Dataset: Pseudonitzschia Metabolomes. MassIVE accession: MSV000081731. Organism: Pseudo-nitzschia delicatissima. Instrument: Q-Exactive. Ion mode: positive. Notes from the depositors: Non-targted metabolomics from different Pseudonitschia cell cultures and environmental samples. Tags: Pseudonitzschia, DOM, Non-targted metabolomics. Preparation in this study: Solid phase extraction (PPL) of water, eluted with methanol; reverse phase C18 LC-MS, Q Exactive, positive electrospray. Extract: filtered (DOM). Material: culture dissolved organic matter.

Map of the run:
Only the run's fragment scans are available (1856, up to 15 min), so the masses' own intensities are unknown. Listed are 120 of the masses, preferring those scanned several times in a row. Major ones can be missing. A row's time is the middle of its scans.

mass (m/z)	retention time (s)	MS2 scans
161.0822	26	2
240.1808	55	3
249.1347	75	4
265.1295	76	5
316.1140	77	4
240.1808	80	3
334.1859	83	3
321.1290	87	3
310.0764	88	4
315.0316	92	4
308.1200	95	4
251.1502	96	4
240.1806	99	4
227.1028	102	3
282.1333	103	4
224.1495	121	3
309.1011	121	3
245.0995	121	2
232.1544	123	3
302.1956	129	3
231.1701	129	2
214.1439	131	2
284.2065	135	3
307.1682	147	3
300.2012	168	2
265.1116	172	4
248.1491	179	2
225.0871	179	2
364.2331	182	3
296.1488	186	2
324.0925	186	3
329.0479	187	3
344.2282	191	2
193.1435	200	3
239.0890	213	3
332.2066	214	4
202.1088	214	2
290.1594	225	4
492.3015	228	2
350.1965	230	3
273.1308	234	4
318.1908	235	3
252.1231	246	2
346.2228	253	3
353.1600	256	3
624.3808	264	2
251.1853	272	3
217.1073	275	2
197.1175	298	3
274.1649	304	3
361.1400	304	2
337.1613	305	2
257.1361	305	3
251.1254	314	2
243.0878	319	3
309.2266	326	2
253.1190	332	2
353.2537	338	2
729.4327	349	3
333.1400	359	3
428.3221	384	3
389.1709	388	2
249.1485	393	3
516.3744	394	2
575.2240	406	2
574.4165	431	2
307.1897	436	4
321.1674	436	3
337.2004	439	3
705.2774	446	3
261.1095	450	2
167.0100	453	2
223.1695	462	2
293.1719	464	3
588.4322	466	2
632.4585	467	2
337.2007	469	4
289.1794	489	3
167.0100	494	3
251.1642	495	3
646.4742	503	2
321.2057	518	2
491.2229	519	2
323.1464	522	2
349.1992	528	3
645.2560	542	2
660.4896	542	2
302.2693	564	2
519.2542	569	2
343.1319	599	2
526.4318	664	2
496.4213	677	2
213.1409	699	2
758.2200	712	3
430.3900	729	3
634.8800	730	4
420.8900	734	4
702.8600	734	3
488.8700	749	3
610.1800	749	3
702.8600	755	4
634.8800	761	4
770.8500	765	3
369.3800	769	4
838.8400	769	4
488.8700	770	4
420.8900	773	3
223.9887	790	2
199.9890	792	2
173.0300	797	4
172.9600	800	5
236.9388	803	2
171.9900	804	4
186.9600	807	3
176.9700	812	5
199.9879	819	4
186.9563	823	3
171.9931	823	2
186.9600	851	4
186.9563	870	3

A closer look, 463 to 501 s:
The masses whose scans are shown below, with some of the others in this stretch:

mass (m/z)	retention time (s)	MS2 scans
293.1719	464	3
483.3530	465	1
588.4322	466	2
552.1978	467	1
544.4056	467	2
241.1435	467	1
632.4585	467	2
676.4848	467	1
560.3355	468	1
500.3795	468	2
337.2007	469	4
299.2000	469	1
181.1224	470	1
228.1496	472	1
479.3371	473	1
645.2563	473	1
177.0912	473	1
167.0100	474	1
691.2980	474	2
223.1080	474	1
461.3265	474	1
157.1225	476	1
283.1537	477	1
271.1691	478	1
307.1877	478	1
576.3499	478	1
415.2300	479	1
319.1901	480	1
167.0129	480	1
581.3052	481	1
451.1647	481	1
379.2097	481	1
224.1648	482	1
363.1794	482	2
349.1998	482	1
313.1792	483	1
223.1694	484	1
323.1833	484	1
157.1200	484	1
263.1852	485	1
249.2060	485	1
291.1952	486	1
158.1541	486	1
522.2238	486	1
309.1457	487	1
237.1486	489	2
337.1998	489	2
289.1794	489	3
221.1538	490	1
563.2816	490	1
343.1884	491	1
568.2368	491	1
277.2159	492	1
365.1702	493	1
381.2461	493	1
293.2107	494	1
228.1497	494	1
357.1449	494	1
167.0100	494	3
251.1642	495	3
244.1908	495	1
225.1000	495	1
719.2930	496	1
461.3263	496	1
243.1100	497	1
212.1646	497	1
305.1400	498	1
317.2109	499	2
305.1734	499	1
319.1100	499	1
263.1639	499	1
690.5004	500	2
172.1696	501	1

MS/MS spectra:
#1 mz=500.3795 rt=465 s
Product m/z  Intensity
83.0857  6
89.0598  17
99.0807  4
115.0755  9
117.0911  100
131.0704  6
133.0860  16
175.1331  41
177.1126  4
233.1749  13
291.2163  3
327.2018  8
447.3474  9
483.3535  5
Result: [M+NH4]+ of C24H50O9; probably PPG (8), CC(O)COC(C)COC(C)COC(C)COC(C)COC(C)COC(C)COC(C)CO or a near isomer.
Ranked candidates for C24H50O9 [M+NH4]+: PPG (8), CC(O)COC(C)COC(C)COC(C)COC(C)COC(C)COC(C)COC(C)CO 0.46 | CC(O)COC(C)COC(C)COC(C)COCC(C)OCC(C)OCC(C)OCC(C)O 0.11 | OCCCOCCCOCCCOCCCOCCCOCCCOCCCOCCCO 0.07 | other 0.36
Peaks: 83.0857 C6H11+ | 89.0598 C4H9O2+ | 99.0807 C6H11O+ | 115.0755 C6H11O2+ | 117.0911 C6H13O2+ | 131.0704 C6H11O3+ | 133.0860 C6H13O3+ | 175.1331 C9H19O3+ | 177.1126 C8H17O4+ | 233.1749 C12H25O4+ | 327.2018 C14H31O8+ | 483.3535 C24H51O9+

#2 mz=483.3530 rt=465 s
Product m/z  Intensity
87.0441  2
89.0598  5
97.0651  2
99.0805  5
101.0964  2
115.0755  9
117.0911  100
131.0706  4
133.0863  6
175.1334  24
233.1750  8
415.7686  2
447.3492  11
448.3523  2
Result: Comes out with scan 1, and together they fit one molecule, C24H50O9, as [M+NH4]+ there and [M+H]+ here. Tentatively PPG (8), CC(O)COC(C)COC(C)COC(C)COC(C)COC(C)COC(C)COC(C)CO (C24H50O9, [M+H]+). Likely class: Organooxygen compounds.
Ranked candidates for C24H50O9 [M+H]+: PPG (8), CC(O)COC(C)COC(C)COC(C)COC(C)COC(C)COC(C)COC(C)CO 0.61 | CC(O)COC(C)COC(C)COC(C)COCC(C)OCC(C)OCC(C)OCC(C)O 0.06 | OCCCOCCCOCCCOCCCOCCCOCCCOCCCOCCCO 0.06 | other 0.27
Peaks: 89.0598 C4H9O2+ | 99.0805 C6H11O+ | 115.0755 C6H11O2+ | 117.0911 C6H13O2+ | 131.0706 C6H11O3+ | 133.0863 C6H13O3+ | 175.1334 C9H19O3+ | 233.1750 C12H25O4+

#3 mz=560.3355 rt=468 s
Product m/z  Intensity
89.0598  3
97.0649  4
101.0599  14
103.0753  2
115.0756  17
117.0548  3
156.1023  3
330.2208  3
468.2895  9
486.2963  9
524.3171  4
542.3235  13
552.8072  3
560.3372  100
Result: Losses from the precursor: H2O to 542.3235. Ranked ion formulas (unconfirmed): C28H51NO8P+, score 0.83. If right, neutral C28H50NO8P, [M+H]+. Assuming C28H51NO8P+: assigned product ions: 542.3235 C28H49NO7P+, 486.2963 C25H45NO6P+, 468.2895 C25H43NO5P+, 330.2208 C17H33NO3P+, 156.1023 C8H14NO2+, 117.0548 C5H9O3+, 115.0756 C6H11O2+, 103.0753 C5H11O2+, 101.0599 C5H9O2+, 97.0649 C6H9O+. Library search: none.

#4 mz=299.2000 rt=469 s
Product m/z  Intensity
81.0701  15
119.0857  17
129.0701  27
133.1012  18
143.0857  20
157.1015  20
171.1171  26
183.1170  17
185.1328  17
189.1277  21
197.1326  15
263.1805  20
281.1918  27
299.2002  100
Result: Ion formula C20H27O2+; adduct and structure open.
Peaks: 81.0701 C6H9+ | 119.0857 C9H11+ | 129.0701 C10H9+ | 133.1012 C10H13+ | 143.0857 C11H11+ | 157.1015 C12H13+ | 171.1171 C13H15+ | 183.1170 C14H15+ | 185.1328 C14H17+ | 189.1277 C13H17O+ | 197.1326 C15H17+ | 263.1805 C20H23+ | 299.2002 C20H27O2+ precursor

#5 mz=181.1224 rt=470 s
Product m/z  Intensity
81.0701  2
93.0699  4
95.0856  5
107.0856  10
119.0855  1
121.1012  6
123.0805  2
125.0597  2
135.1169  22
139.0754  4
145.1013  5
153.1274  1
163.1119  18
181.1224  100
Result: C11H16O2, seen as [M+H]+. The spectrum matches Dihydroactinidiolide, CC1(C)CCCC2(C)OC(=O)C=C12 (MSI level 2).
Peaks: 81.0701 C6H9+ | 93.0699 C7H9+ | 95.0856 C7H11+ | 107.0856 C8H11+ | 119.0855 C9H11+ | 121.1012 C9H13+ | 123.0805 C8H11O+ | 125.0597 C7H9O2+ | 135.1169 C10H15+ | 139.0754 C8H11O2+ | 145.1013 C11H13+ | 153.1274 C10H17O+ | 163.1119 C11H15O+ | 181.1224 C11H17O2+ precursor

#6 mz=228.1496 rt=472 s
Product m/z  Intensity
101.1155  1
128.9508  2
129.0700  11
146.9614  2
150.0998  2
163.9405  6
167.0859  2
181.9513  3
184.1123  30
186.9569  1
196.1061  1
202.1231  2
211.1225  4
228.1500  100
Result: Tentative composition C14H18N3+.
Ranked candidates for C14H14N2 [M+NH4]+: CC(C#N)C1CCC(C#N)c2ccccc21 0.23 | other 0.77
Peaks: 129.0700 C10H9+ | 167.0859 C13H11+ | 184.1123 C13H14N+ | 211.1225 C14H15N2+ | 228.1500 C14H18N3+ precursor

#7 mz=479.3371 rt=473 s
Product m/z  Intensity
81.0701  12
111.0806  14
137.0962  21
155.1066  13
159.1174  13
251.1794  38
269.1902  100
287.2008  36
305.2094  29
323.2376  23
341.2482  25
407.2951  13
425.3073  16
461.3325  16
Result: Ion C28H47O6+, likely [M+H]+ of C28H46O6; structure open.

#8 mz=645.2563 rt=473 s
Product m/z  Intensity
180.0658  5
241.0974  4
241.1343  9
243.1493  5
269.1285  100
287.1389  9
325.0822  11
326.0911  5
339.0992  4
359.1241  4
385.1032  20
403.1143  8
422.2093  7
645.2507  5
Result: Ion C34H37N4O9+, likely [M+H]+ of C34H36N4O9; structure open. Likely class: Tetrapyrroles and derivatives.
Peaks: 180.0658 C9H10NO3+ | 241.0974 C14H13N2O2+ | 241.1343 C15H17N2O+ | 243.1493 C15H19N2O+ | 269.1285 C16H17N2O2+ | 287.1389 C16H19N2O3+ | 325.0822 C17H13N2O5+ | 339.0992 C18H15N2O5+ | 359.1241 C18H19N2O6+ | 385.1032 C19H17N2O7+ | 403.1143 C19H19N2O8+ | 645.2507 C34H37N4O9+ precursor

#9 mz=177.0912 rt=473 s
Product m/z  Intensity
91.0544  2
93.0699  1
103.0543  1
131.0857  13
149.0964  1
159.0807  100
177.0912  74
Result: Ion C11H13O2+, likely [M+H]+ of C11H12O2; structure open.
Peaks: 131.0857 C10H11+ | 159.0807 C11H11O+ | 177.0912 C11H13O2+ precursor

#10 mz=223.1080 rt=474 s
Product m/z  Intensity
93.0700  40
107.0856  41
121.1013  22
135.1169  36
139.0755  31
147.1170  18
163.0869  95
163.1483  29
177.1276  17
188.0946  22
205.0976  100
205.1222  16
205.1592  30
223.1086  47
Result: Ion C11H15N2O3+, likely [M+H]+ of C11H14N2O3; structure open.
Peaks: 93.0700 C7H9+ | 107.0856 C8H11+ | 121.1013 C9H13+ | 135.1169 C10H15+ | 139.0755 C8H11O2+ | 163.0869 C9H11N2O+ | 188.0946 C11H12N2O+• | 205.0976 C11H13N2O2+ | 223.1086 C11H15N2O3+ precursor

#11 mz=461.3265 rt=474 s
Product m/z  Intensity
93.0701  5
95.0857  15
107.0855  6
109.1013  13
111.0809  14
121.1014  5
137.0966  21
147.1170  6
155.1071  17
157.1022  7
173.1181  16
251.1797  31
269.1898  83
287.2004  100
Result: Appears at about the same time as scan 7, and together they fit one molecule, C28H46O6, as [M+H]+ there and [M+H-H2O]+ here. The ion is then C28H45O5+.
Peaks: 93.0701 C7H9+ | 95.0857 C7H11+ | 107.0855 C8H11+ | 109.1013 C8H13+ | 111.0809 C7H11O+ | 121.1014 C9H13+ | 137.0966 C9H13O+ | 147.1170 C11H15+ | 155.1071 C9H15O2+ | 157.1022 C12H13+ | 173.1181 C9H17O3+ | 251.1797 C19H23+ | 269.1898 C19H25O+ | 287.2004 C19H27O2+

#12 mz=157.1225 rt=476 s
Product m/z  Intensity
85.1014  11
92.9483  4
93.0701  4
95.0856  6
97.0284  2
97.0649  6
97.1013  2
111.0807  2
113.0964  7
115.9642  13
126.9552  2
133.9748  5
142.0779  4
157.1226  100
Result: Ion formula C9H17O2+; adduct and structure open.
Peaks: 85.1014 C6H13+ | 93.0701 C7H9+ | 95.0856 C7H11+ | 97.0649 C6H9O+ | 97.1013 C7H13+ | 111.0807 C7H11O+ | 113.0964 C7H13O+ | 157.1226 C9H17O2+ precursor

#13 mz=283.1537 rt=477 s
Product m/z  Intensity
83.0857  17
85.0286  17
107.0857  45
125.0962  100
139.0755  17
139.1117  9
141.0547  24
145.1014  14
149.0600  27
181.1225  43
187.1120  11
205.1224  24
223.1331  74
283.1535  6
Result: Ion C15H23O5+, likely [M+H]+ of C15H22O5; structure open.
Peaks: 83.0857 C6H11+ | 85.0286 C4H5O2+ | 107.0857 C8H11+ | 125.0962 C8H13O+ | 139.0755 C8H11O2+ | 139.1117 C9H15O+ | 141.0547 C7H9O3+ | 145.1014 C11H13+ | 149.0600 C9H9O2+ | 181.1225 C11H17O2+ | 187.1120 C13H15O+ | 205.1224 C13H17O2+ | 223.1331 C13H19O3+ | 283.1535 C15H23O5+ precursor

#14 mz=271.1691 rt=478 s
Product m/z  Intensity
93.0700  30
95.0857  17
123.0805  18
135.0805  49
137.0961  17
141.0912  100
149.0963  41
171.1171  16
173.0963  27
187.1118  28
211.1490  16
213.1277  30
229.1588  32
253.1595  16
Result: Ion formula C18H23O2+; adduct and structure open.
Peaks: 93.0700 C7H9+ | 95.0857 C7H11+ | 123.0805 C8H11O+ | 135.0805 C9H11O+ | 137.0961 C9H13O+ | 141.0912 C8H13O2+ | 149.0963 C10H13O+ | 171.1171 C13H15+ | 173.0963 C12H13O+ | 187.1118 C13H15O+ | 211.1490 C16H19+ | 213.1277 C15H17O+ | 229.1588 C16H21O+ | 253.1595 C18H21O+

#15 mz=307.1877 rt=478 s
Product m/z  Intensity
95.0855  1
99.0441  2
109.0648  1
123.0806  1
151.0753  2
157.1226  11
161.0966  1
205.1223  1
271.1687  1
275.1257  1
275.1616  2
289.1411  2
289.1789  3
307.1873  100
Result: Tentative composition C16H28NaO4+. The call may need more than this one scan.
Peaks: 95.0855 C7H11+ | 99.0441 C5H7O2+ | 109.0648 C7H9O+ | 123.0806 C8H11O+ | 151.0753 C9H11O2+ | 157.1226 C9H17O2+ | 161.0966 C11H13O+ | 205.1223 C13H17O2+ | 275.1616 C15H24NaO3+ | 289.1789 C16H26NaO3+ | 307.1873 C16H28NaO4+ precursor

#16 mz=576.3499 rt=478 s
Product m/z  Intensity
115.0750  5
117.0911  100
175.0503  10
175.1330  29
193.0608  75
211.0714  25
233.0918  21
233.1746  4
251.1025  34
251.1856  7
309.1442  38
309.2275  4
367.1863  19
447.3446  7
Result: Ion C27H50N3O10+, likely [M+NH4]+ of C27H46N2O10; structure open. Another ion of the same compound would help confirm this.
Peaks: 115.0750 C6H11O2+ | 117.0911 C6H13O2+ | 175.0503 C9H7N2O2+ | 175.1330 C9H19O3+ | 193.0608 C9H9N2O3+ | 211.0714 C9H11N2O4+ | 233.0918 C12H13N2O3+ | 233.1746 C12H25O4+ | 251.1025 C12H15N2O4+ | 251.1856 C12H27O5+ | 309.1442 C15H21N2O5+ | 447.3446 C23H47N2O6+

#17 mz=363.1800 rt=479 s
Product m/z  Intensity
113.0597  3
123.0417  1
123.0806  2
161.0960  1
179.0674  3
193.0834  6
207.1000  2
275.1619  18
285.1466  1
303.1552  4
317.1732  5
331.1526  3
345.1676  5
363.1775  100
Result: Ion C18H28NaO6+, likely [M+Na]+ of C18H28O6; structure open.
Peaks: 113.0597 C6H9O2+ | 123.0417 C5H8NaO2+ | 123.0806 C8H11O+ | 161.0960 C11H13O+ | 179.0674 C8H12NaO3+ | 193.0834 C9H14NaO3+ | 207.1000 C10H16NaO3+ | 275.1619 C15H24NaO3+ | 285.1466 C16H22NaO3+ | 317.1732 C17H26NaO4+ | 331.1526 C17H24NaO5+ | 345.1676 C18H26NaO5+ | 363.1775 C18H28NaO6+ precursor

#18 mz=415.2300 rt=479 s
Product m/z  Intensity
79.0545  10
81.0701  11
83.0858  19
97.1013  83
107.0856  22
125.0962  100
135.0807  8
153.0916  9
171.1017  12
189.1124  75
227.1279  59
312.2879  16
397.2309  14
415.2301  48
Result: Ion formula C21H35O8+; adduct and structure open.
Peaks: 79.0545 C6H7+ | 81.0701 C6H9+ | 83.0858 C6H11+ | 97.1013 C7H13+ | 107.0856 C8H11+ | 125.0962 C8H13O+ | 135.0807 C9H11O+ | 153.0916 C9H13O2+ | 171.1017 C9H15O3+ | 189.1124 C9H17O4+ | 227.1279 C12H19O4+ | 415.2301 C21H35O8+ precursor

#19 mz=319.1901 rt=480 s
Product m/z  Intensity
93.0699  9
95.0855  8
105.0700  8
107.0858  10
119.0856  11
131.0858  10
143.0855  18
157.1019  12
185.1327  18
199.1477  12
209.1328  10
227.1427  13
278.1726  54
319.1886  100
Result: By mass alone: 157.1019 C12H13+, 143.0855 C11H11+, 131.0858 C10H11+, 119.0856 C9H11+, 107.0858 C8H11+, 105.0700 C8H9+, 95.0855 C7H11+, 93.0699 C7H9+. No formula scored well. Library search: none.

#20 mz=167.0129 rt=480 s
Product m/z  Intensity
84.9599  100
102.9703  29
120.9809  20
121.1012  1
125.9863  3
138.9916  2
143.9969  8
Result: Reads as inorganic or metal-containing ion.

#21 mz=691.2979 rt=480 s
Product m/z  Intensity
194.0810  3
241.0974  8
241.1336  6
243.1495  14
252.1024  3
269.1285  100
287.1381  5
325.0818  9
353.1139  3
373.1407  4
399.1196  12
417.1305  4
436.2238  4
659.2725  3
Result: Tentative composition C36H43N4O10+.
Peaks: 241.0974 C14H13N2O2+ | 241.1336 C15H17N2O+ | 243.1495 C15H19N2O+ | 269.1285 C16H17N2O2+ | 287.1381 C16H19N2O3+ | 325.0818 C17H13N2O5+ | 373.1407 C19H21N2O6+ | 399.1196 C20H19N2O7+ | 417.1305 C20H21N2O8+ | 436.2238 C25H30N3O4+

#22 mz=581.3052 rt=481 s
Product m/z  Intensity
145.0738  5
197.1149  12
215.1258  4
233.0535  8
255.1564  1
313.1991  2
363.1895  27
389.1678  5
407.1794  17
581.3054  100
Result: Comes out with scan 16, and the two masses fit one molecule, C27H46N2O10, as [M+NH4]+ there and [M+Na]+ here. That would make the ion C27H46N2NaO10+.
Peaks: 145.0738 C7H10N2Na+ | 197.1149 C9H18NaO3+ | 215.1258 C9H20NaO4+ | 233.0535 C9H10N2NaO4+ | 313.1991 C15H30NaO5+ | 363.1895 C17H28N2NaO5+ | 389.1678 C18H26N2NaO6+ | 407.1794 C18H28N2NaO7+ | 581.3054 C27H46N2NaO10+ precursor

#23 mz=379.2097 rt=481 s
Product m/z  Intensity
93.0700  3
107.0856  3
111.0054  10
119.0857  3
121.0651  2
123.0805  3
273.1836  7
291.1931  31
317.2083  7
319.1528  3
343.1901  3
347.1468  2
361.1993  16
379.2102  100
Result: Ion C19H32NaO6+, likely [M+Na]+ of C19H32O6; structure open.
Peaks: 93.0700 C7H9+ | 107.0856 C8H11+ | 111.0054 C3H4NaO3+ | 119.0857 C9H11+ | 121.0651 C8H9O+ | 123.0805 C8H11O+ | 273.1836 C16H26NaO2+ | 291.1931 C16H28NaO3+ | 317.2083 C18H30NaO3+ | 319.1528 C16H24NaO5+ | 361.1993 C19H30NaO5+ | 379.2102 C19H32NaO6+ precursor

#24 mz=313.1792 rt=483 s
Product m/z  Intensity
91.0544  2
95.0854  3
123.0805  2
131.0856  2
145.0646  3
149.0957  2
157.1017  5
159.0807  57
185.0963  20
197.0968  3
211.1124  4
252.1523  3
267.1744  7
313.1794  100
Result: Ion formula C20H25O3+; adduct and structure open. Likely class: Prenol lipids.
Peaks: 95.0854 C7H11+ | 131.0856 C10H11+ | 145.0646 C10H9O+ | 157.1017 C12H13+ | 159.0807 C11H11O+ | 185.0963 C13H13O+ | 197.0968 C14H13O+ | 211.1124 C15H15O+ | 267.1744 C19H23O+ | 313.1794 C20H25O3+ precursor

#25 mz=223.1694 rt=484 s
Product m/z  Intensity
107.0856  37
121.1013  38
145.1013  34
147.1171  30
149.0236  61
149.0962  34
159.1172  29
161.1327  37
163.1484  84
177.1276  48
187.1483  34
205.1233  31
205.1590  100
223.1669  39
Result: Ion formula C14H23O2+; adduct and structure open.
Peaks: 107.0856 C8H11+ | 121.1013 C9H13+ | 145.1013 C11H13+ | 147.1171 C11H15+ | 149.0962 C10H13O+ | 159.1172 C12H15+ | 161.1327 C12H17+ | 163.1484 C12H19+ | 177.1276 C12H17O+ | 187.1483 C14H19+ | 205.1590 C14H21O+ | 223.1669 C14H23O2+ precursor

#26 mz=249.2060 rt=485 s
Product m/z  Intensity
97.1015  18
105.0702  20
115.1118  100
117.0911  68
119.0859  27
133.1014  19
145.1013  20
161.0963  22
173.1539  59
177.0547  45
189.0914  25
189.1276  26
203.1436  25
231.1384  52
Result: Ion C13H29O4+, likely [M+H]+ of C13H28O4; structure open. Likely class: Organooxygen compounds.
Peaks: 97.1015 C7H13+ | 105.0702 C8H9+ | 115.1118 C7H15O+ | 117.0911 C6H13O2+ | 119.0859 C9H11+ | 133.1014 C10H13+ | 173.1539 C10H21O2+

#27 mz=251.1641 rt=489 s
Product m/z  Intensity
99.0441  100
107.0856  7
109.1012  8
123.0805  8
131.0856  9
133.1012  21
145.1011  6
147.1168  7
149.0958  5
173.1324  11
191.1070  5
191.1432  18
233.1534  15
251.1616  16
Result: Ion C15H23O3+, likely [M+H]+ of C15H22O3; structure open.
Peaks: 99.0441 C5H7O2+ | 107.0856 C8H11+ | 109.1012 C8H13+ | 123.0805 C8H11O+ | 131.0856 C10H11+ | 133.1012 C10H13+ | 145.1011 C11H13+ | 147.1168 C11H15+ | 149.0958 C10H13O+ | 173.1324 C13H17+ | 191.1070 C12H15O2+ | 191.1432 C13H19O+ | 233.1534 C15H21O2+ | 251.1616 C15H23O3+ precursor

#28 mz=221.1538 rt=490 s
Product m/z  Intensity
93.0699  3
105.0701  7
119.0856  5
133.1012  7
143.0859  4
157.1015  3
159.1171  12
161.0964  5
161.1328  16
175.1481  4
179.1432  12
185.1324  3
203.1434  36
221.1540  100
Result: Ion formula C14H21O2+; adduct and structure open.
Peaks: 93.0699 C7H9+ | 105.0701 C8H9+ | 119.0856 C9H11+ | 133.1012 C10H13+ | 143.0859 C11H11+ | 157.1015 C12H13+ | 159.1171 C12H15+ | 161.0964 C11H13O+ | 161.1328 C12H17+ | 175.1481 C13H19+ | 179.1432 C12H19O+ | 185.1324 C14H17+ | 203.1434 C14H19O+ | 221.1540 C14H21O2+ precursor

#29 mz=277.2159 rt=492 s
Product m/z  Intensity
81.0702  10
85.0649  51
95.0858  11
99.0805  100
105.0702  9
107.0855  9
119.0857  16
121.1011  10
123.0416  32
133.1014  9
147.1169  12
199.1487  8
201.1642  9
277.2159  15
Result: Ion formula C18H29O2+; adduct and structure open.
Peaks: 81.0702 C6H9+ | 85.0649 C5H9O+ | 95.0858 C7H11+ | 99.0805 C6H11O+ | 105.0702 C8H9+ | 107.0855 C8H11+ | 119.0857 C9H11+ | 121.1011 C9H13+ | 133.1014 C10H13+ | 147.1169 C11H15+ | 199.1487 C15H19+ | 201.1642 C15H21+ | 277.2159 C18H29O2+ precursor

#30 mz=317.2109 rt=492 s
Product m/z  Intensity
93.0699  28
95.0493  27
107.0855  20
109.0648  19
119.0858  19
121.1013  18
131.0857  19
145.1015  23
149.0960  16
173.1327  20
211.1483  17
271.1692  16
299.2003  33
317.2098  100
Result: Ion formula C20H29O3+; adduct and structure open.
Peaks: 93.0699 C7H9+ | 95.0493 C6H7O+ | 107.0855 C8H11+ | 109.0648 C7H9O+ | 119.0858 C9H11+ | 121.1013 C9H13+ | 131.0857 C10H11+ | 145.1015 C11H13+ | 149.0960 C10H13O+ | 173.1327 C13H17+ | 211.1483 C16H19+ | 271.1692 C18H23O2+ | 299.2003 C20H27O2+ | 317.2098 C20H29O3+ precursor

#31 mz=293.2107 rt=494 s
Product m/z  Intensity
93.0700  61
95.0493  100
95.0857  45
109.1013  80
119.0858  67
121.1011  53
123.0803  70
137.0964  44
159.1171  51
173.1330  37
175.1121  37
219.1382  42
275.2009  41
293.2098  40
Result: Ion formula C18H29O3+; adduct and structure open.
Peaks: 93.0700 C7H9+ | 95.0493 C6H7O+ | 95.0857 C7H11+ | 109.1013 C8H13+ | 119.0858 C9H11+ | 121.1011 C9H13+ | 123.0803 C8H11O+ | 137.0964 C9H13O+ | 159.1171 C12H15+ | 173.1330 C13H17+ | 175.1121 C12H15O+ | 219.1382 C14H19O2+ | 275.2009 C18H27O2+ | 293.2098 C18H29O3+ precursor

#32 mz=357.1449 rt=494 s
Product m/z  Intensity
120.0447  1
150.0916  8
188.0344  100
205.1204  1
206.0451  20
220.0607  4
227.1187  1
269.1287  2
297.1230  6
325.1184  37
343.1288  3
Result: Tentative composition C19H21N2O5+.
Peaks: 150.0916 C9H12NO+ | 188.0344 C10H6NO3+ | 206.0451 C10H8NO4+ | 220.0607 C11H10NO4+ | 297.1230 C17H17N2O3+ | 325.1184 C18H17N2O4+

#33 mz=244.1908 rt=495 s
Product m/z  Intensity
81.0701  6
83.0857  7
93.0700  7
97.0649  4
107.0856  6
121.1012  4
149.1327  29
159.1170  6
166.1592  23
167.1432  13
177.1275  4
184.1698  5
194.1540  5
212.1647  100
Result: Ion C13H26NO3+, likely [M+H]+ of C13H25NO3; structure open. Likely class: Fatty Acyls.
Peaks: 81.0701 C6H9+ | 83.0857 C6H11+ | 93.0700 C7H9+ | 107.0856 C8H11+ | 121.1012 C9H13+ | 149.1327 C11H17+ | 159.1170 C12H15+ | 166.1592 C11H20N+ | 167.1432 C11H19O+ | 177.1275 C12H17O+ | 184.1698 C11H22NO+ | 194.1540 C12H20NO+ | 212.1647 C12H22NO2+

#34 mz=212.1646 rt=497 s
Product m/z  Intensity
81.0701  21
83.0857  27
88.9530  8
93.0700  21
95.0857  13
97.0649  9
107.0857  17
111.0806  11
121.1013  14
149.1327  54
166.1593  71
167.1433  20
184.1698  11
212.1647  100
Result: Ion formula C12H22NO2+; adduct and structure open.
Peaks: 81.0701 C6H9+ | 83.0857 C6H11+ | 93.0700 C7H9+ | 95.0857 C7H11+ | 97.0649 C6H9O+ | 107.0857 C8H11+ | 111.0806 C7H11O+ | 121.1013 C9H13+ | 149.1327 C11H17+ | 166.1593 C11H20N+ | 167.1433 C11H19O+ | 184.1698 C11H22NO+ | 212.1647 C12H22NO2+ precursor

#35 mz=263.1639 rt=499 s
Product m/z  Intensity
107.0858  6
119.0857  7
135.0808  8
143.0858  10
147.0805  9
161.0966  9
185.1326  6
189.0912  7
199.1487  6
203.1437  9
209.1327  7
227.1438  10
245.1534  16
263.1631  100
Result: Ion formula C16H23O3+; adduct and structure open.
Peaks: 107.0858 C8H11+ | 119.0857 C9H11+ | 135.0808 C9H11O+ | 143.0858 C11H11+ | 147.0805 C10H11O+ | 161.0966 C11H13O+ | 185.1326 C14H17+ | 189.0912 C12H13O2+ | 199.1487 C15H19+ | 203.1437 C14H19O+ | 209.1327 C16H17+ | 227.1438 C16H19O+ | 245.1534 C16H21O2+ | 263.1631 C16H23O3+ precursor

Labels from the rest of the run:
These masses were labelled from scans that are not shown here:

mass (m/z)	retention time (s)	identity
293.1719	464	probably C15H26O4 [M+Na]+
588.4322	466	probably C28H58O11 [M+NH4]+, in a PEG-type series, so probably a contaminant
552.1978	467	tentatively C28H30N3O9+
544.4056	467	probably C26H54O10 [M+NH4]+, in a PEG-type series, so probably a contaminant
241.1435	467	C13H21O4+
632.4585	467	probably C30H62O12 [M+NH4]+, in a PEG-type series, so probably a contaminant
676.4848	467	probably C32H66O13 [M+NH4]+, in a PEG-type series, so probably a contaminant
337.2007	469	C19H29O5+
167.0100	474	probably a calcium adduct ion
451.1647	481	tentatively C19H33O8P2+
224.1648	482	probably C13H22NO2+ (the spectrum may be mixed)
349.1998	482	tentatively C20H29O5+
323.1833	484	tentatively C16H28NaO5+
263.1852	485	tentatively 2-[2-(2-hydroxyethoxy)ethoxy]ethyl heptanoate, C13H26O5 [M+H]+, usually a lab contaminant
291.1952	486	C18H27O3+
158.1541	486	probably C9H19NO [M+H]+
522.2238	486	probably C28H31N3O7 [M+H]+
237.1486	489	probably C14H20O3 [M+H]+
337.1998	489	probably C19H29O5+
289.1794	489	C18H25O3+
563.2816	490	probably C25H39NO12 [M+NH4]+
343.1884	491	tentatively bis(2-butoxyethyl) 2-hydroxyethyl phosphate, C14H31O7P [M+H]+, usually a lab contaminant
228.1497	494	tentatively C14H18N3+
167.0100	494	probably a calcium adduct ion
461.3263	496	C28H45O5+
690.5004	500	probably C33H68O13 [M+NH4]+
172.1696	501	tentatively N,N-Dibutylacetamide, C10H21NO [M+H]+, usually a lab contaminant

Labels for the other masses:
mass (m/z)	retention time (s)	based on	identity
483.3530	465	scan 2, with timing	probably [M+H]+ of the molecule that gives 500.3795 (likely PPG (8) or an isomer), usually a lab contaminant
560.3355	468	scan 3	unknown
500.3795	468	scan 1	likely PPG (8) or an isomer, C24H50O9 [M+NH4]+, usually a lab contaminant
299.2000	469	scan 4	C20H27O2+
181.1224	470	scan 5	putatively Dihydroactinidiolide, C11H16O2 [M+H]+
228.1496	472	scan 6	tentatively C14H18N3+
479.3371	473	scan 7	probably C28H46O6 [M+H]+
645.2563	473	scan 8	probably C34H36N4O9 [M+H]+
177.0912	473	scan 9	probably C11H12O2 [M+H]+
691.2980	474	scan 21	tentatively C36H43N4O10+
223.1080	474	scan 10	probably C11H14N2O3 [M+H]+
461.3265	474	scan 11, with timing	probably [M+H-H2O]+ of the molecule that gives 479.3371 (C28H46O6)
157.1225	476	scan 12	C9H17O2+
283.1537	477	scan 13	probably C15H22O5 [M+H]+
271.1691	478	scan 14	C18H23O2+
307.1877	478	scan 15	tentatively C16H28NaO4+
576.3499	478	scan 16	probably C27H46N2O10 [M+NH4]+
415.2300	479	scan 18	C21H35O8+
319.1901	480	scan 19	unknown
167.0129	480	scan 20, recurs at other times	probably an inorganic or metal-containing ion (perhaps background, or a peak's tail)
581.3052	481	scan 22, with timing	probably [M+Na]+ of the molecule that gives 576.3499 (C27H46N2O10)
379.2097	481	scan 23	probably C19H32O6 [M+Na]+
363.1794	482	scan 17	probably C18H28O6 [M+Na]+
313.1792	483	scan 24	C20H25O3+
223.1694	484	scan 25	C14H23O2+
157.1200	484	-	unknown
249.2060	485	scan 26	probably C13H28O4 [M+H]+
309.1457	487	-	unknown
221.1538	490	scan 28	C14H21O2+
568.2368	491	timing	probably [M+Na]+ of the molecule that gives 563.2816 (C25H39NO12)
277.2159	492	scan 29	C18H29O2+
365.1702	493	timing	probably [M+Na]+ of the molecule that gives 343.1884 (tentatively bis(2-butoxyethyl) 2-hydroxyethyl phosphate), usually a lab contaminant
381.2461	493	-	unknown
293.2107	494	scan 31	C18H29O3+
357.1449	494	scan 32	tentatively C19H21N2O5+
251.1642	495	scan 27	probably C15H22O3 [M+H]+
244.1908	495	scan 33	probably C13H25NO3 [M+H]+
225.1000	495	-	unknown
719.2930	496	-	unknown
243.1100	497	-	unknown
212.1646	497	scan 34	C12H22NO2+
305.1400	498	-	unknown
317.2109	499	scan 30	C20H29O3+
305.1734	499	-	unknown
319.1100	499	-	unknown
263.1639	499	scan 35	C16H23O3+

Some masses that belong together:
- At 468 s, 2 masses probably come from one molecule, likely PPG (8) or an isomer (C24H50O9), usually a lab contaminant: 500.3795 [M+NH4]+ and 483.3530 [M+H]+.
- At 473 s, 2 masses probably come from one molecule, C28H46O6: 479.3371 [M+H]+ and 461.3265 [M+H-H2O]+.
- At 478 s, 2 masses probably come from one molecule, C27H46N2O10: 576.3499 [M+NH4]+ and 581.3052 [M+Na]+.
- At 490 s, 2 masses probably come from one molecule, C25H39NO12: 563.2816 [M+NH4]+ and 568.2368 [M+Na]+.
- At 491 s, 2 masses probably come from one molecule, tentatively bis(2-butoxyethyl) 2-hydroxyethyl phosphate (C14H31O7P), usually a lab contaminant: 343.1884 [M+H]+ and 365.1702 [M+Na]+.